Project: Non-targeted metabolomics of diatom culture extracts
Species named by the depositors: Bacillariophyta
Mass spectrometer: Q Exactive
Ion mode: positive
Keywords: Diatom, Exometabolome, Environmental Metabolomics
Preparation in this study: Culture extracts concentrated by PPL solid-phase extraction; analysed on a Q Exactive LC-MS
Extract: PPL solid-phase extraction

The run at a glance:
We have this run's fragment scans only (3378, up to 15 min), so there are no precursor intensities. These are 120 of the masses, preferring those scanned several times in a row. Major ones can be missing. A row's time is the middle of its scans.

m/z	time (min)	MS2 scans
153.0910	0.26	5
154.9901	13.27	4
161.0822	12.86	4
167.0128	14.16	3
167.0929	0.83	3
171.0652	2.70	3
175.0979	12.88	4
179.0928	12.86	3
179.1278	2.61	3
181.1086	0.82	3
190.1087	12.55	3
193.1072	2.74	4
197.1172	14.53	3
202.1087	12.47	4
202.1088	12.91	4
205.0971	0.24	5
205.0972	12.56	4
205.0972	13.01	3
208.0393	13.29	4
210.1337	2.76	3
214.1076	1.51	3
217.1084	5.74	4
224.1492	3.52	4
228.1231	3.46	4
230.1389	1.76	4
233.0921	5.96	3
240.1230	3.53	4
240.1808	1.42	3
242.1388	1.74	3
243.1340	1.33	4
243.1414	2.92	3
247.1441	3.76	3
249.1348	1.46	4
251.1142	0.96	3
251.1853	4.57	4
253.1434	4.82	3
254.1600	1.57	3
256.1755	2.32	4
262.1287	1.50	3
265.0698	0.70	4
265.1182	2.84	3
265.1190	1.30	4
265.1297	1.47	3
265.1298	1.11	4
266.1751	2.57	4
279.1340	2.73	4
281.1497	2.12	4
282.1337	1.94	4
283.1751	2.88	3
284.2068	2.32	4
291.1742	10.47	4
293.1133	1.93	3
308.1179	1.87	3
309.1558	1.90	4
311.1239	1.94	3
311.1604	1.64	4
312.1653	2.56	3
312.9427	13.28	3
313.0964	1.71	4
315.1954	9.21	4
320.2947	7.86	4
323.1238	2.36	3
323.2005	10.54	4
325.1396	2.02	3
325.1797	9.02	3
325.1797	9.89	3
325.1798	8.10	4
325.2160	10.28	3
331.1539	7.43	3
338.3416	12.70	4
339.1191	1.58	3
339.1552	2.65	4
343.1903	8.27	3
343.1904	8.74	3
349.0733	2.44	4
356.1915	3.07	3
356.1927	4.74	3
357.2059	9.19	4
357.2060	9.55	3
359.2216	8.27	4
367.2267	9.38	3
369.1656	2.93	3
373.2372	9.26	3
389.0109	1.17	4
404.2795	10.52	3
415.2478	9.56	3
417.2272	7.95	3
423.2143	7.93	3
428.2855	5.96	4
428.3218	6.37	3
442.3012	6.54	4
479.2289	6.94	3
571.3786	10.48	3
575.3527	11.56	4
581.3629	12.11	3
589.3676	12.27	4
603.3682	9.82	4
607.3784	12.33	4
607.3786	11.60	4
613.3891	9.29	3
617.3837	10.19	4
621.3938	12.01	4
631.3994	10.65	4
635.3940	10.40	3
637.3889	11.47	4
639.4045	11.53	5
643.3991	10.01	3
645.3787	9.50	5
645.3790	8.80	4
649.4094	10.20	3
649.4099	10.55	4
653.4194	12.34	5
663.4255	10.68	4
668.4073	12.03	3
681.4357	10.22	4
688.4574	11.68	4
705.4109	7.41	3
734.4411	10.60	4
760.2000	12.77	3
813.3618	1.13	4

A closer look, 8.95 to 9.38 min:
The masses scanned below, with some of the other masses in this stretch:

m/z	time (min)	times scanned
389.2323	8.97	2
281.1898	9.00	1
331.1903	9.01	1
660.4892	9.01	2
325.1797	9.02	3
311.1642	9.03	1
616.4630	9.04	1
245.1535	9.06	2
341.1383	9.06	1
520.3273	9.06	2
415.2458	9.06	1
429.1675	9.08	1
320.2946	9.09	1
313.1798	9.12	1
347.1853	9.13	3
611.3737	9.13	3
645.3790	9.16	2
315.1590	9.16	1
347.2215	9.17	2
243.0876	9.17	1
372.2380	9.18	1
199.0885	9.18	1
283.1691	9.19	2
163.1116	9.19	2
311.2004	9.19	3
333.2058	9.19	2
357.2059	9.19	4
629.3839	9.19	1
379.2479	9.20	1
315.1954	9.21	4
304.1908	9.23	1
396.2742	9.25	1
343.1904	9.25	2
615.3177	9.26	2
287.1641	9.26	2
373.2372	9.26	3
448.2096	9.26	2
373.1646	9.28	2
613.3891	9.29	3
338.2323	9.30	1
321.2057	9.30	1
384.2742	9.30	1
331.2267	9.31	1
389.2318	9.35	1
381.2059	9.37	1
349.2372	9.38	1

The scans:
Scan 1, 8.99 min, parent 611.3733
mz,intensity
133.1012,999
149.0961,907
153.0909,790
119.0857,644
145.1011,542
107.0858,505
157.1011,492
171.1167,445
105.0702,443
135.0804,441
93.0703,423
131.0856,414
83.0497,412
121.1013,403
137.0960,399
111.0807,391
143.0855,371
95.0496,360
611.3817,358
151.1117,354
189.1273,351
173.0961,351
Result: Composition C40H51O5+; not identified further. This ion alone may not settle the call. Confidence 0.95.
Peaks: 189.1273: C13H17O+; 173.0961: C12H13O+; 171.1167: C13H15+; 157.1011: C12H13+; 153.0909: C9H13O2+; 151.1117: C10H15O+; 143.0855: C11H11+; 137.0960: C9H13O+; 131.0856: C10H11+; 119.0857: C9H11+; 111.0807: C7H11O+; 107.0858: C8H11+; 105.0702: C8H9+; 95.0496: C6H7O+; 93.0703: C7H9+; 83.0497: C5H7O+

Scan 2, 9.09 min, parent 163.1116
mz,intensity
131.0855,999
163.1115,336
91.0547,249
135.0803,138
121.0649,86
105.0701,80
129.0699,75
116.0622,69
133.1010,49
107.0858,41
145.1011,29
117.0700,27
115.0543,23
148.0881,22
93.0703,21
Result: Composition C11H15O+; not identified further. Confidence 1.00.
Peaks: 163.1115: C11H15O+ precursor; 131.0855: C10H11+ (loss of CH4O); 129.0699: C10H9+; 121.0649: C8H9O+ (loss of C3H6); 107.0858: C8H11+ (loss of C3H4O); 105.0701: C8H9+ (loss of C3H6O); 91.0547: C7H7+ (loss of C4H8O)

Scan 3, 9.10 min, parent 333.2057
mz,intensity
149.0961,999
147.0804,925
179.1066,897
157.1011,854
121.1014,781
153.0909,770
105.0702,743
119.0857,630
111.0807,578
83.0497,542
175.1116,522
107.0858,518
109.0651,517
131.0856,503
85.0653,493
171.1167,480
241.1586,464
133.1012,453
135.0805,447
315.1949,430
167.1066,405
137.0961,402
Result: Composition C20H29O4+; not identified further. Confidence 1.00.
Peaks: 315.1949: C20H27O3+ (loss of H2O); 241.1586: C17H21O+ (loss of C3H8O3); 179.1066: C11H15O2+; 175.1116: C12H15O+; 171.1167: C13H15+; 167.1066: C10H15O2+; 157.1011: C12H13+; 153.0909: C9H13O2+; 147.0804: C10H11O+; 137.0961: C9H13O+; 131.0856: C10H11+; 119.0857: C9H11+; 111.0807: C7H11O+; 109.0651: C7H9O+; 107.0858: C8H11+; 105.0702: C8H9+; 85.0653: C5H9O+; 83.0497: C5H7O+

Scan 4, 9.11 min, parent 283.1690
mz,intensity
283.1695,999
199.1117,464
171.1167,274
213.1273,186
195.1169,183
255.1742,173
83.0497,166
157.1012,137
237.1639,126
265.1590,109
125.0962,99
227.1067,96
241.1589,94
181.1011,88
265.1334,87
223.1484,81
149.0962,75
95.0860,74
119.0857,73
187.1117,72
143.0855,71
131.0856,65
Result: Composition C19H23O2+; not identified further. Confidence 1.00.
Peaks: 283.1695: C19H23O2+ precursor; 265.1590: C19H21O+ (loss of H2O); 255.1742: C18H23O+ (loss of CO); 241.1589: C17H21O+ (loss of C2H2O); 237.1639: C18H21+ (loss of CH2O2); 227.1067: C15H15O2+ (loss of C4H8); 223.1484: C17H19+ (loss of C2H4O2); 213.1273: C15H17O+ (loss of C4H6O); 199.1117: C14H15O+ (loss of C5H8O); 195.1169: C15H15+ (loss of C4H8O2); 187.1117: C13H15O+ (loss of C6H8O); 181.1011: C14H13+; 171.1167: C13H15+; 157.1012: C12H13+; 143.0855: C11H11+; 131.0856: C10H11+; 125.0962: C8H13O+; 119.0857: C9H11+; 95.0860: C7H11+; 83.0497: C5H7O+

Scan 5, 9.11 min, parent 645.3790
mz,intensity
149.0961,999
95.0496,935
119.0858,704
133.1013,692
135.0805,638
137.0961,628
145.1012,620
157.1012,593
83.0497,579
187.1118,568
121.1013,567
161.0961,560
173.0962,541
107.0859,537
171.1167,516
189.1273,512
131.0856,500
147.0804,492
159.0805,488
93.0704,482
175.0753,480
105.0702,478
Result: Best ion formula, uncertain: C40H53O7+. Confidence 0.53.
Peaks: 189.1273: C13H17O+; 187.1118: C13H15O+; 175.0753: C11H11O2+; 173.0962: C12H13O+; 171.1167: C13H15+; 161.0961: C11H13O+; 159.0805: C11H11O+; 157.1012: C12H13+; 147.0804: C10H11O+; 137.0961: C9H13O+; 131.0856: C10H11+; 119.0858: C9H11+; 107.0859: C8H11+; 105.0702: C8H9+; 95.0496: C6H7O+; 93.0704: C7H9+; 83.0497: C5H7O+

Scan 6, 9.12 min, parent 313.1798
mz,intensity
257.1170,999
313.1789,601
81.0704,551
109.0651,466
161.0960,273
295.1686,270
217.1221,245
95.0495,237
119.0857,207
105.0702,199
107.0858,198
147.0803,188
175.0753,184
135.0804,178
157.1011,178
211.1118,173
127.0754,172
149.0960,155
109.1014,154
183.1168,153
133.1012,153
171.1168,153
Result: Composition C20H25O3+; not identified further. Confidence 1.00.
Peaks: 313.1789: C20H25O3+ precursor; 295.1686: C20H23O2+ (loss of H2O); 257.1170: C16H17O3+ (loss of C4H8); 217.1221: C14H17O2+ (loss of C6H8O); 211.1118: C15H15O+; 183.1168: C14H15+; 175.0753: C11H11O2+; 171.1168: C13H15+; 161.0960: C11H13O+; 157.1011: C12H13+; 147.0803: C10H11O+; 127.0754: C7H11O2+; 119.0857: C9H11+; 109.1014: C8H13+; 109.0651: C7H9O+; 107.0858: C8H11+; 105.0702: C8H9+; 95.0495: C6H7O+; 81.0704: C6H9+

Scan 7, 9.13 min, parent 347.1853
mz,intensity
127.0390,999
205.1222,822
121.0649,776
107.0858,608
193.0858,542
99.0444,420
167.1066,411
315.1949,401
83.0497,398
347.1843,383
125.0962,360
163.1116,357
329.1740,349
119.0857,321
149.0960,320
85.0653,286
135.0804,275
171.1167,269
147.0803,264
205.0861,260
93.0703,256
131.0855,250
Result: Composition C20H27O5+; not identified further. Confidence 1.00.
Peaks: 347.1843: C20H27O5+ precursor; 329.1740: C20H25O4+ (loss of H2O); 205.1222: C13H17O2+; 205.0861: C12H13O3+; 193.0858: C11H13O3+; 171.1167: C13H15+; 167.1066: C10H15O2+; 163.1116: C11H15O+; 147.0803: C10H11O+; 131.0855: C10H11+; 127.0390: C6H7O3+; 125.0962: C8H13O+; 121.0649: C8H9O+; 119.0857: C9H11+; 107.0858: C8H11+; 99.0444: C5H7O2+; 93.0703: C7H9+; 85.0653: C5H9O+; 83.0497: C5H7O+

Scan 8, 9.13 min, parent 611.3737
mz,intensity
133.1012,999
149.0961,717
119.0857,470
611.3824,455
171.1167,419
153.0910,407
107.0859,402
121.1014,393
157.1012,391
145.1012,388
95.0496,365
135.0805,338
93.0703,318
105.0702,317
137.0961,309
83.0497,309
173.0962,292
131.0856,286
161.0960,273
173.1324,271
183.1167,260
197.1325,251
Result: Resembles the [M+H]+ spectrum of Astaxanthin (CC(C=CC=C(C)C=CC1C(C)C(=O)C(=O)CC1(C)C)=CC=CC=C(C)C=CC=C(C)C=CC1C(C)C(=O)C(=O)CC1(C)C, m/z 597.3938); the precursor differs by +O -H2. (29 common, 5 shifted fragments) So [M+H]+ of C40H50O5. The scaffold is a hypothesis.
Peaks: 197.1325: C15H17+; 183.1167: C14H15+; 173.1324: C13H17+; 173.0962: C12H13O+; 171.1167: C13H15+; 161.0960: C11H13O+; 157.1012: C12H13+; 137.0961: C9H13O+; 131.0856: C10H11+; 119.0857: C9H11+; 107.0859: C8H11+; 105.0702: C8H9+; 95.0496: C6H7O+; 93.0703: C7H9+; 83.0497: C5H7O+

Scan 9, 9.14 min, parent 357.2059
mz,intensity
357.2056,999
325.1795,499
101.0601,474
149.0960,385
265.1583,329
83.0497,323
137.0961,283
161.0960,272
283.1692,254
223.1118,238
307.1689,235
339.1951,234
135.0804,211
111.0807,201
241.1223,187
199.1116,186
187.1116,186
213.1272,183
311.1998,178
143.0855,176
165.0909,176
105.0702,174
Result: Composition C22H29O4+; not identified further. Confidence 1.00.
Peaks: 357.2056: C22H29O4+ precursor; 339.1951: C22H27O3+ (loss of H2O); 325.1795: C21H25O3+ (loss of CH4O); 307.1689: C21H23O2+; 283.1692: C19H23O2+ (loss of C3H6O2); 265.1583: C19H21O+ (loss of C3H8O3); 241.1223: C16H17O2+; 223.1118: C16H15O+; 213.1272: C15H17O+; 199.1116: C14H15O+; 187.1116: C13H15O+; 165.0909: C10H13O2+; 161.0960: C11H13O+; 143.0855: C11H11+; 137.0961: C9H13O+; 111.0807: C7H11O+; 105.0702: C8H9+; 101.0601: C5H9O2+; 83.0497: C5H7O+

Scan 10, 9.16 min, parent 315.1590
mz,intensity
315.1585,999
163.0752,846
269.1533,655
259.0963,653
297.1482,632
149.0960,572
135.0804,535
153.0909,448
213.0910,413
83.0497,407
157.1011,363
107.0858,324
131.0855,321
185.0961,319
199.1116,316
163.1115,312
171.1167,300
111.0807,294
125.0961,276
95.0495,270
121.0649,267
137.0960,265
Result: Composition C19H23O4+; not identified further. Confidence 1.00.
Peaks: 315.1585: C19H23O4+ precursor; 297.1482: C19H21O3+ (loss of H2O); 269.1533: C18H21O2+ (loss of CH2O2); 259.0963: C15H15O4+ (loss of C4H8); 213.0910: C14H13O2+; 199.1116: C14H15O+; 185.0961: C13H13O+; 171.1167: C13H15+; 163.1115: C11H15O+; 163.0752: C10H11O2+; 157.1011: C12H13+; 153.0909: C9H13O2+; 137.0960: C9H13O+; 131.0855: C10H11+; 125.0961: C8H13O+; 121.0649: C8H9O+; 111.0807: C7H11O+; 107.0858: C8H11+; 95.0495: C6H7O+; 83.0497: C5H7O+

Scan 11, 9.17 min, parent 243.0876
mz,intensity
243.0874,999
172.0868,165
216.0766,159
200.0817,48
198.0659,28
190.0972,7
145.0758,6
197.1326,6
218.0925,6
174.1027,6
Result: [M+H]+, C12H10N4O2, n1c2cc(C)c(C)cc2nc2c(O)nc(O)nc12, lumichrome [level 2] No standard was run, so an isomer is possible. Belongs to Organoheterocyclic compounds / Pteridines and derivatives.
Peaks: 243.0874: C12H11N4O2+ precursor; 216.0766: C11H10N3O2+ (loss of HCN); 200.0817: C11H10N3O+ (loss of HNCO); 198.0659: C11H8N3O+ (loss of CH3NO); 172.0868: C10H10N3+ (loss of C2HNO2)

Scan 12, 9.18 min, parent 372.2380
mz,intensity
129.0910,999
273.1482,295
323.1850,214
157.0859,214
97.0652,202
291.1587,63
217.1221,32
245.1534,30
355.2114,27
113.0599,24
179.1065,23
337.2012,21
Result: Composition C19H34NO6+; not identified further. Confidence 0.97.
Peaks: 323.1850: C18H27O5+; 291.1587: C17H23O4+; 273.1482: C17H21O3+; 157.0859: C8H13O3+; 129.0910: C7H13O2+; 97.0652: C6H9O+

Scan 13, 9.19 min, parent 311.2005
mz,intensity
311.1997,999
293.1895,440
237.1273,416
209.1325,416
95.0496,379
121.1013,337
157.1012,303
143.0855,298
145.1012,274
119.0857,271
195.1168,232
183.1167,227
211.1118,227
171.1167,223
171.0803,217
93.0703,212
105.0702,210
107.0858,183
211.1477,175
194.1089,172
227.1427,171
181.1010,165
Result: Composition C21H27O2+; not identified further. Confidence 1.00.
Peaks: 311.1997: C21H27O2+ precursor; 293.1895: C21H25O+ (loss of H2O); 237.1273: C17H17O+ (loss of C4H10O); 227.1427: C16H19O+ (loss of C5H8O); 211.1477: C16H19+; 211.1118: C15H15O+; 209.1325: C16H17+; 195.1168: C15H15+; 194.1089: C15H14+•; 183.1167: C14H15+; 181.1010: C14H13+; 171.1167: C13H15+; 171.0803: C12H11O+; 157.1012: C12H13+; 143.0855: C11H11+; 119.0857: C9H11+; 107.0858: C8H11+; 105.0702: C8H9+; 95.0496: C6H7O+; 93.0703: C7H9+

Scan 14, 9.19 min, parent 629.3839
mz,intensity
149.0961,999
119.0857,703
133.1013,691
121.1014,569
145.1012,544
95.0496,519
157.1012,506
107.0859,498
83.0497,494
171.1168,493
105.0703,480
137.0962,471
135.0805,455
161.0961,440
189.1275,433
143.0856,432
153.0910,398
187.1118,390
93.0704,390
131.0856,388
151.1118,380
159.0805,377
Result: Composition C40H53O6+; not identified further. Confidence 0.97. Likely class: Prenol lipids.
Peaks: 189.1275: C13H17O+; 187.1118: C13H15O+; 171.1168: C13H15+; 161.0961: C11H13O+; 159.0805: C11H11O+; 157.1012: C12H13+; 153.0910: C9H13O2+; 151.1118: C10H15O+; 143.0856: C11H11+; 137.0962: C9H13O+; 131.0856: C10H11+; 119.0857: C9H11+; 107.0859: C8H11+; 105.0703: C8H9+; 95.0496: C6H7O+; 93.0704: C7H9+; 83.0497: C5H7O+

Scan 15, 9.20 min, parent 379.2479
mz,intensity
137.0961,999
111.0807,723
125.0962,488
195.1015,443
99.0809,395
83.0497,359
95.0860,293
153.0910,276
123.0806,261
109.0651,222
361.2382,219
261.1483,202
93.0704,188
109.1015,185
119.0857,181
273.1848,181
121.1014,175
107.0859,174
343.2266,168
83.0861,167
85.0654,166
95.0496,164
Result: Composition C22H35O5+; not identified further. Confidence 0.99.
Peaks: 361.2382: C22H33O4+ (loss of H2O); 343.2266: C22H31O3+ (loss of 2 H2O); 273.1848: C18H25O2+; 261.1483: C16H21O3+; 195.1015: C11H15O3+; 153.0910: C9H13O2+; 137.0961: C9H13O+; 125.0962: C8H13O+; 119.0857: C9H11+; 111.0807: C7H11O+; 109.1015: C8H13+; 109.0651: C7H9O+; 107.0859: C8H11+; 99.0809: C6H11O+; 95.0860: C7H11+; 95.0496: C6H7O+; 93.0704: C7H9+; 85.0654: C5H9O+; 83.0861: C6H11+; 83.0497: C5H7O+

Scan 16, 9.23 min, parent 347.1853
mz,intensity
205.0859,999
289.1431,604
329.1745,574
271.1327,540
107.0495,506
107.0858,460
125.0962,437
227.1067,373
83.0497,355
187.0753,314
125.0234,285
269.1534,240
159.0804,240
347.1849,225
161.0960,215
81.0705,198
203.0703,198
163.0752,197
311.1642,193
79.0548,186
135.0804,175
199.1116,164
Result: Composition C20H27O5+; not identified further. Confidence 1.00.
Peaks: 347.1849: C20H27O5+ precursor; 329.1745: C20H25O4+ (loss of H2O); 311.1642: C20H23O3+ (loss of 2 H2O); 289.1431: C17H21O4+ (loss of C3H6O); 271.1327: C17H19O3+ (loss of C3H8O2); 269.1534: C18H21O2+ (loss of C2H6O3); 227.1067: C15H15O2+; 205.0859: C12H13O3+; 203.0703: C12H11O3+; 199.1116: C14H15O+; 187.0753: C12H11O2+; 163.0752: C10H11O2+; 161.0960: C11H13O+; 159.0804: C11H11O+; 125.0962: C8H13O+; 125.0234: C6H5O3+; 107.0858: C8H11+; 107.0495: C7H7O+; 83.0497: C5H7O+; 81.0705: C6H9+; 79.0548: C6H7+

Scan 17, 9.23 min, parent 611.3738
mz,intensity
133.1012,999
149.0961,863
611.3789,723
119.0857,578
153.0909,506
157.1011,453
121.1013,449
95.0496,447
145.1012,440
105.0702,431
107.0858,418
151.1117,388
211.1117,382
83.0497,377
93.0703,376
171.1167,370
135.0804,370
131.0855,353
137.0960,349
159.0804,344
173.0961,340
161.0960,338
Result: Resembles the [M+H]+ spectrum of Astaxanthin (CC(C=CC=C(C)C=CC1C(C)C(=O)C(=O)CC1(C)C)=CC=CC=C(C)C=CC=C(C)C=CC1C(C)C(=O)C(=O)CC1(C)C, m/z 597.3938); the precursor differs by +O -H2. 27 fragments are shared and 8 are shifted. Likely C40H50O5, observed as [M+H]+. The formula is firmer than the structure.
Peaks: 611.3789: C40H51O5+ precursor; 211.1117: C15H15O+; 173.0961: C12H13O+; 171.1167: C13H15+; 161.0960: C11H13O+; 159.0804: C11H11O+; 157.1011: C12H13+; 137.0960: C9H13O+; 131.0855: C10H11+; 119.0857: C9H11+; 107.0858: C8H11+; 105.0702: C8H9+; 95.0496: C6H7O+; 93.0703: C7H9+; 83.0497: C5H7O+

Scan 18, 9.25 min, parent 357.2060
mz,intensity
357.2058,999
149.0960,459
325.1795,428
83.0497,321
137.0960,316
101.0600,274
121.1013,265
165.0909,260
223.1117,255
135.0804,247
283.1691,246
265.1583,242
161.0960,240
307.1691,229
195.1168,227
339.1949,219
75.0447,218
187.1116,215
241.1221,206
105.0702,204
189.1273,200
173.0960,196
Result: Composition C22H29O4+; not identified further. Confidence 1.00.
Peaks: 357.2058: C22H29O4+ precursor; 339.1949: C22H27O3+ (loss of H2O); 325.1795: C21H25O3+ (loss of CH4O); 307.1691: C21H23O2+; 283.1691: C19H23O2+ (loss of C3H6O2); 265.1583: C19H21O+ (loss of C3H8O3); 241.1221: C16H17O2+; 223.1117: C16H15O+; 195.1168: C15H15+; 189.1273: C13H17O+; 187.1116: C13H15O+; 173.0960: C12H13O+; 165.0909: C10H13O2+; 161.0960: C11H13O+; 137.0960: C9H13O+; 105.0702: C8H9+; 101.0600: C5H9O2+; 83.0497: C5H7O+; 75.0447: C3H7O2+

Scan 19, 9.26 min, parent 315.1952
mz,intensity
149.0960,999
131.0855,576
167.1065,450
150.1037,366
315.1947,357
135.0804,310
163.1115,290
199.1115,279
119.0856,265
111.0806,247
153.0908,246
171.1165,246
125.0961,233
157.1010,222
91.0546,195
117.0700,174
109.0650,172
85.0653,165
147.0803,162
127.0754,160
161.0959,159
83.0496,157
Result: Composition C20H27O3+; not identified further. Confidence 1.00.
Peaks: 315.1947: C20H27O3+ precursor; 199.1115: C14H15O+; 171.1165: C13H15+; 167.1065: C10H15O2+; 163.1115: C11H15O+; 161.0959: C11H13O+; 157.1010: C12H13+; 153.0908: C9H13O2+; 150.1037: C10H14O+•; 147.0803: C10H11O+; 131.0855: C10H11+; 127.0754: C7H11O2+; 125.0961: C8H13O+; 119.0856: C9H11+; 117.0700: C9H9+; 111.0806: C7H11O+; 109.0650: C7H9O+; 91.0546: C7H7+; 85.0653: C5H9O+; 83.0496: C5H7O+

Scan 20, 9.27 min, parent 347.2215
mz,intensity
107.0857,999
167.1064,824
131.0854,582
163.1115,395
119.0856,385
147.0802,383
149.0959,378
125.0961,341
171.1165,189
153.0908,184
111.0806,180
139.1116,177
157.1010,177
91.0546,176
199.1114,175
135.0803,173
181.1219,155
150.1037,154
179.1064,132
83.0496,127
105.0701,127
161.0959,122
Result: Likely formula C21H30O4 ([M+H]+, ion C21H31O4+). Confidence 0.86.
Peaks: 199.1114: C14H15O+; 181.1219: C11H17O2+; 179.1064: C11H15O2+; 171.1165: C13H15+; 167.1064: C10H15O2+; 163.1115: C11H15O+; 161.0959: C11H13O+; 157.1010: C12H13+; 153.0908: C9H13O2+; 150.1037: C10H14O+•; 147.0802: C10H11O+; 139.1116: C9H15O+; 131.0854: C10H11+; 125.0961: C8H13O+; 119.0856: C9H11+; 111.0806: C7H11O+; 107.0857: C8H11+; 105.0701: C8H9+; 91.0546: C7H7+; 83.0496: C5H7O+

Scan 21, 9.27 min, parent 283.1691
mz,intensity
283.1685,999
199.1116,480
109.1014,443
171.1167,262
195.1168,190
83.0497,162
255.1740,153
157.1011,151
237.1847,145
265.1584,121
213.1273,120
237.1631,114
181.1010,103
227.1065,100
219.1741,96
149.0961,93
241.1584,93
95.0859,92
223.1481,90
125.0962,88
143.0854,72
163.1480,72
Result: Composition C19H23O2+; not identified further. Confidence 1.00.
Peaks: 283.1685: C19H23O2+ precursor; 265.1584: C19H21O+ (loss of H2O); 255.1740: C18H23O+ (loss of CO); 241.1584: C17H21O+ (loss of C2H2O); 237.1631: C18H21+ (loss of CH2O2); 227.1065: C15H15O2+ (loss of C4H8); 223.1481: C17H19+ (loss of C2H4O2); 213.1273: C15H17O+ (loss of C4H6O); 199.1116: C14H15O+ (loss of C5H8O); 195.1168: C15H15+ (loss of C4H8O2); 181.1010: C14H13+; 171.1167: C13H15+; 163.1480: C12H19+; 157.1011: C12H13+; 143.0854: C11H11+; 125.0962: C8H13O+; 109.1014: C8H13+; 95.0859: C7H11+; 83.0497: C5H7O+

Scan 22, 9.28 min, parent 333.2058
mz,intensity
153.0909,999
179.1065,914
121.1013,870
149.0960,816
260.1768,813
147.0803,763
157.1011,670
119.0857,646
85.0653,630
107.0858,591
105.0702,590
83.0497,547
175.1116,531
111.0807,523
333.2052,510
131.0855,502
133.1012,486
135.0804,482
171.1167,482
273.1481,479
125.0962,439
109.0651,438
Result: Composition C20H29O4+; not identified further. Confidence 1.00.
Peaks: 333.2052: C20H29O4+ precursor; 273.1481: C17H21O3+ (loss of C3H8O); 260.1768: C17H24O2+•; 179.1065: C11H15O2+; 175.1116: C12H15O+; 171.1167: C13H15+; 157.1011: C12H13+; 153.0909: C9H13O2+; 147.0803: C10H11O+; 131.0855: C10H11+; 125.0962: C8H13O+; 119.0857: C9H11+; 111.0807: C7H11O+; 109.0651: C7H9O+; 107.0858: C8H11+; 105.0702: C8H9+; 85.0653: C5H9O+; 83.0497: C5H7O+

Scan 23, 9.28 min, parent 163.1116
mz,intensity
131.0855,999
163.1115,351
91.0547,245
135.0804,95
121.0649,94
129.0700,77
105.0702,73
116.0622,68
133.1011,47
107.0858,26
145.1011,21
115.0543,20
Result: Composition C11H15O+; not identified further. Confidence 1.00.
Peaks: 163.1115: C11H15O+ precursor; 131.0855: C10H11+ (loss of CH4O); 129.0700: C10H9+; 121.0649: C8H9O+ (loss of C3H6); 105.0702: C8H9+ (loss of C3H6O); 91.0547: C7H7+ (loss of C4H8O)

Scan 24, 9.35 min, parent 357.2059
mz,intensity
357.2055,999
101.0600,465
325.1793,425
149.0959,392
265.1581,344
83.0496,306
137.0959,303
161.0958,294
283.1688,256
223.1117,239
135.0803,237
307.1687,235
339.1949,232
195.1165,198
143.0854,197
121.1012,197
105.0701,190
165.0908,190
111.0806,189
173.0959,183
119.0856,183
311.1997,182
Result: Composition C22H29O4+; not identified further. Confidence 1.00.
Peaks: 357.2055: C22H29O4+ precursor; 339.1949: C22H27O3+ (loss of H2O); 325.1793: C21H25O3+ (loss of CH4O); 307.1687: C21H23O2+; 283.1688: C19H23O2+ (loss of C3H6O2); 265.1581: C19H21O+ (loss of C3H8O3); 223.1117: C16H15O+; 195.1165: C15H15+; 173.0959: C12H13O+; 165.0908: C10H13O2+; 161.0958: C11H13O+; 143.0854: C11H11+; 137.0959: C9H13O+; 119.0856: C9H11+; 111.0806: C7H11O+; 105.0701: C8H9+; 101.0600: C5H9O2+; 83.0496: C5H7O+

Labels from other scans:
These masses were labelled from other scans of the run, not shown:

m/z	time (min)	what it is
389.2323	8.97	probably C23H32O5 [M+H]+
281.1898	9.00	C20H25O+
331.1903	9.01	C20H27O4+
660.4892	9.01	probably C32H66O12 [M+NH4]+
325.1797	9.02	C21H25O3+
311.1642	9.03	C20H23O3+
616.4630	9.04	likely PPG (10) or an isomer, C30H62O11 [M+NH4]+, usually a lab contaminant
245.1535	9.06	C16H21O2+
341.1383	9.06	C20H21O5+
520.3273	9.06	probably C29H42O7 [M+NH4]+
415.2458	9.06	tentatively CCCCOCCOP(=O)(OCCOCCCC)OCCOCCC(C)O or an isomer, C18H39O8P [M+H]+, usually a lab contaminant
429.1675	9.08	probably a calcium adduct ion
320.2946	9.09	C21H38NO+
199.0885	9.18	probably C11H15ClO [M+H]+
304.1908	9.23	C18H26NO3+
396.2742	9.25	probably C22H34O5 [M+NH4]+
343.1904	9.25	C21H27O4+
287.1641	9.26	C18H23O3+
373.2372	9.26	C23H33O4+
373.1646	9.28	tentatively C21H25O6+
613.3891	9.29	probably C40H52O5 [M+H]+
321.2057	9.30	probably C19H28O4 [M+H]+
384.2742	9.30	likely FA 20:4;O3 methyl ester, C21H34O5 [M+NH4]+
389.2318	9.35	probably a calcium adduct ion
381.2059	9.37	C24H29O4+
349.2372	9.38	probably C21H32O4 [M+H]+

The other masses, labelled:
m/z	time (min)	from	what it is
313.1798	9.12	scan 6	C20H25O3+
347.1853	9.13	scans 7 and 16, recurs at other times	C20H27O5+ (perhaps background, or a peak's tail)
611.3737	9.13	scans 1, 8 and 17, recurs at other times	probably C40H50O5 [M+H]+ (perhaps background, or a peak's tail)
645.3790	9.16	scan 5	tentatively C40H53O7+
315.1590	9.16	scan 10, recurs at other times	C19H23O4+ (perhaps background, or a peak's tail)
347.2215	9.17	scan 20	probably C21H30O4 [M+H]+
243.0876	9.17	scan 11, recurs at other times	putatively lumichrome, C12H10N4O2 [M+H]+ (perhaps background, or a peak's tail)
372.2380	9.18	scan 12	C19H34NO6+
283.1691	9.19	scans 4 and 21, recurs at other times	C19H23O2+ (perhaps background, or a peak's tail)
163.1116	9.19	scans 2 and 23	C11H15O+
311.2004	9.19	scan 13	C21H27O2+
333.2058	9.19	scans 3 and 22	C20H29O4+
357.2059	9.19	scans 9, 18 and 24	C22H29O4+
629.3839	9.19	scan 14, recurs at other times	C40H53O6+ (perhaps background, or a peak's tail)
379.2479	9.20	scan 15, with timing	probably [M+H]+ of the molecule that gives 396.2742 (C22H34O5)
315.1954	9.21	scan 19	C20H27O3+
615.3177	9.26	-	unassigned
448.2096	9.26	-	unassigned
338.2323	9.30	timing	probably [M+NH4]+ of the molecule that gives 321.2057 (C19H28O4)
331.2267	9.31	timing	probably [M+H-H2O]+ of the molecule that gives 349.2372 (C21H32O4)

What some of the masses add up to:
- At 9.25 min, 2 masses probably come from one molecule, C22H34O5: 396.2742 [M+NH4]+ and 379.2479 [M+H]+.
- At 9.30 min, 2 masses probably come from one molecule, C19H28O4: 321.2057 [M+H]+ and 338.2323 [M+NH4]+.
- At 9.38 min, 2 masses probably come from one molecule, C21H32O4: 349.2372 [M+H]+ and 331.2267 [M+H-H2O]+.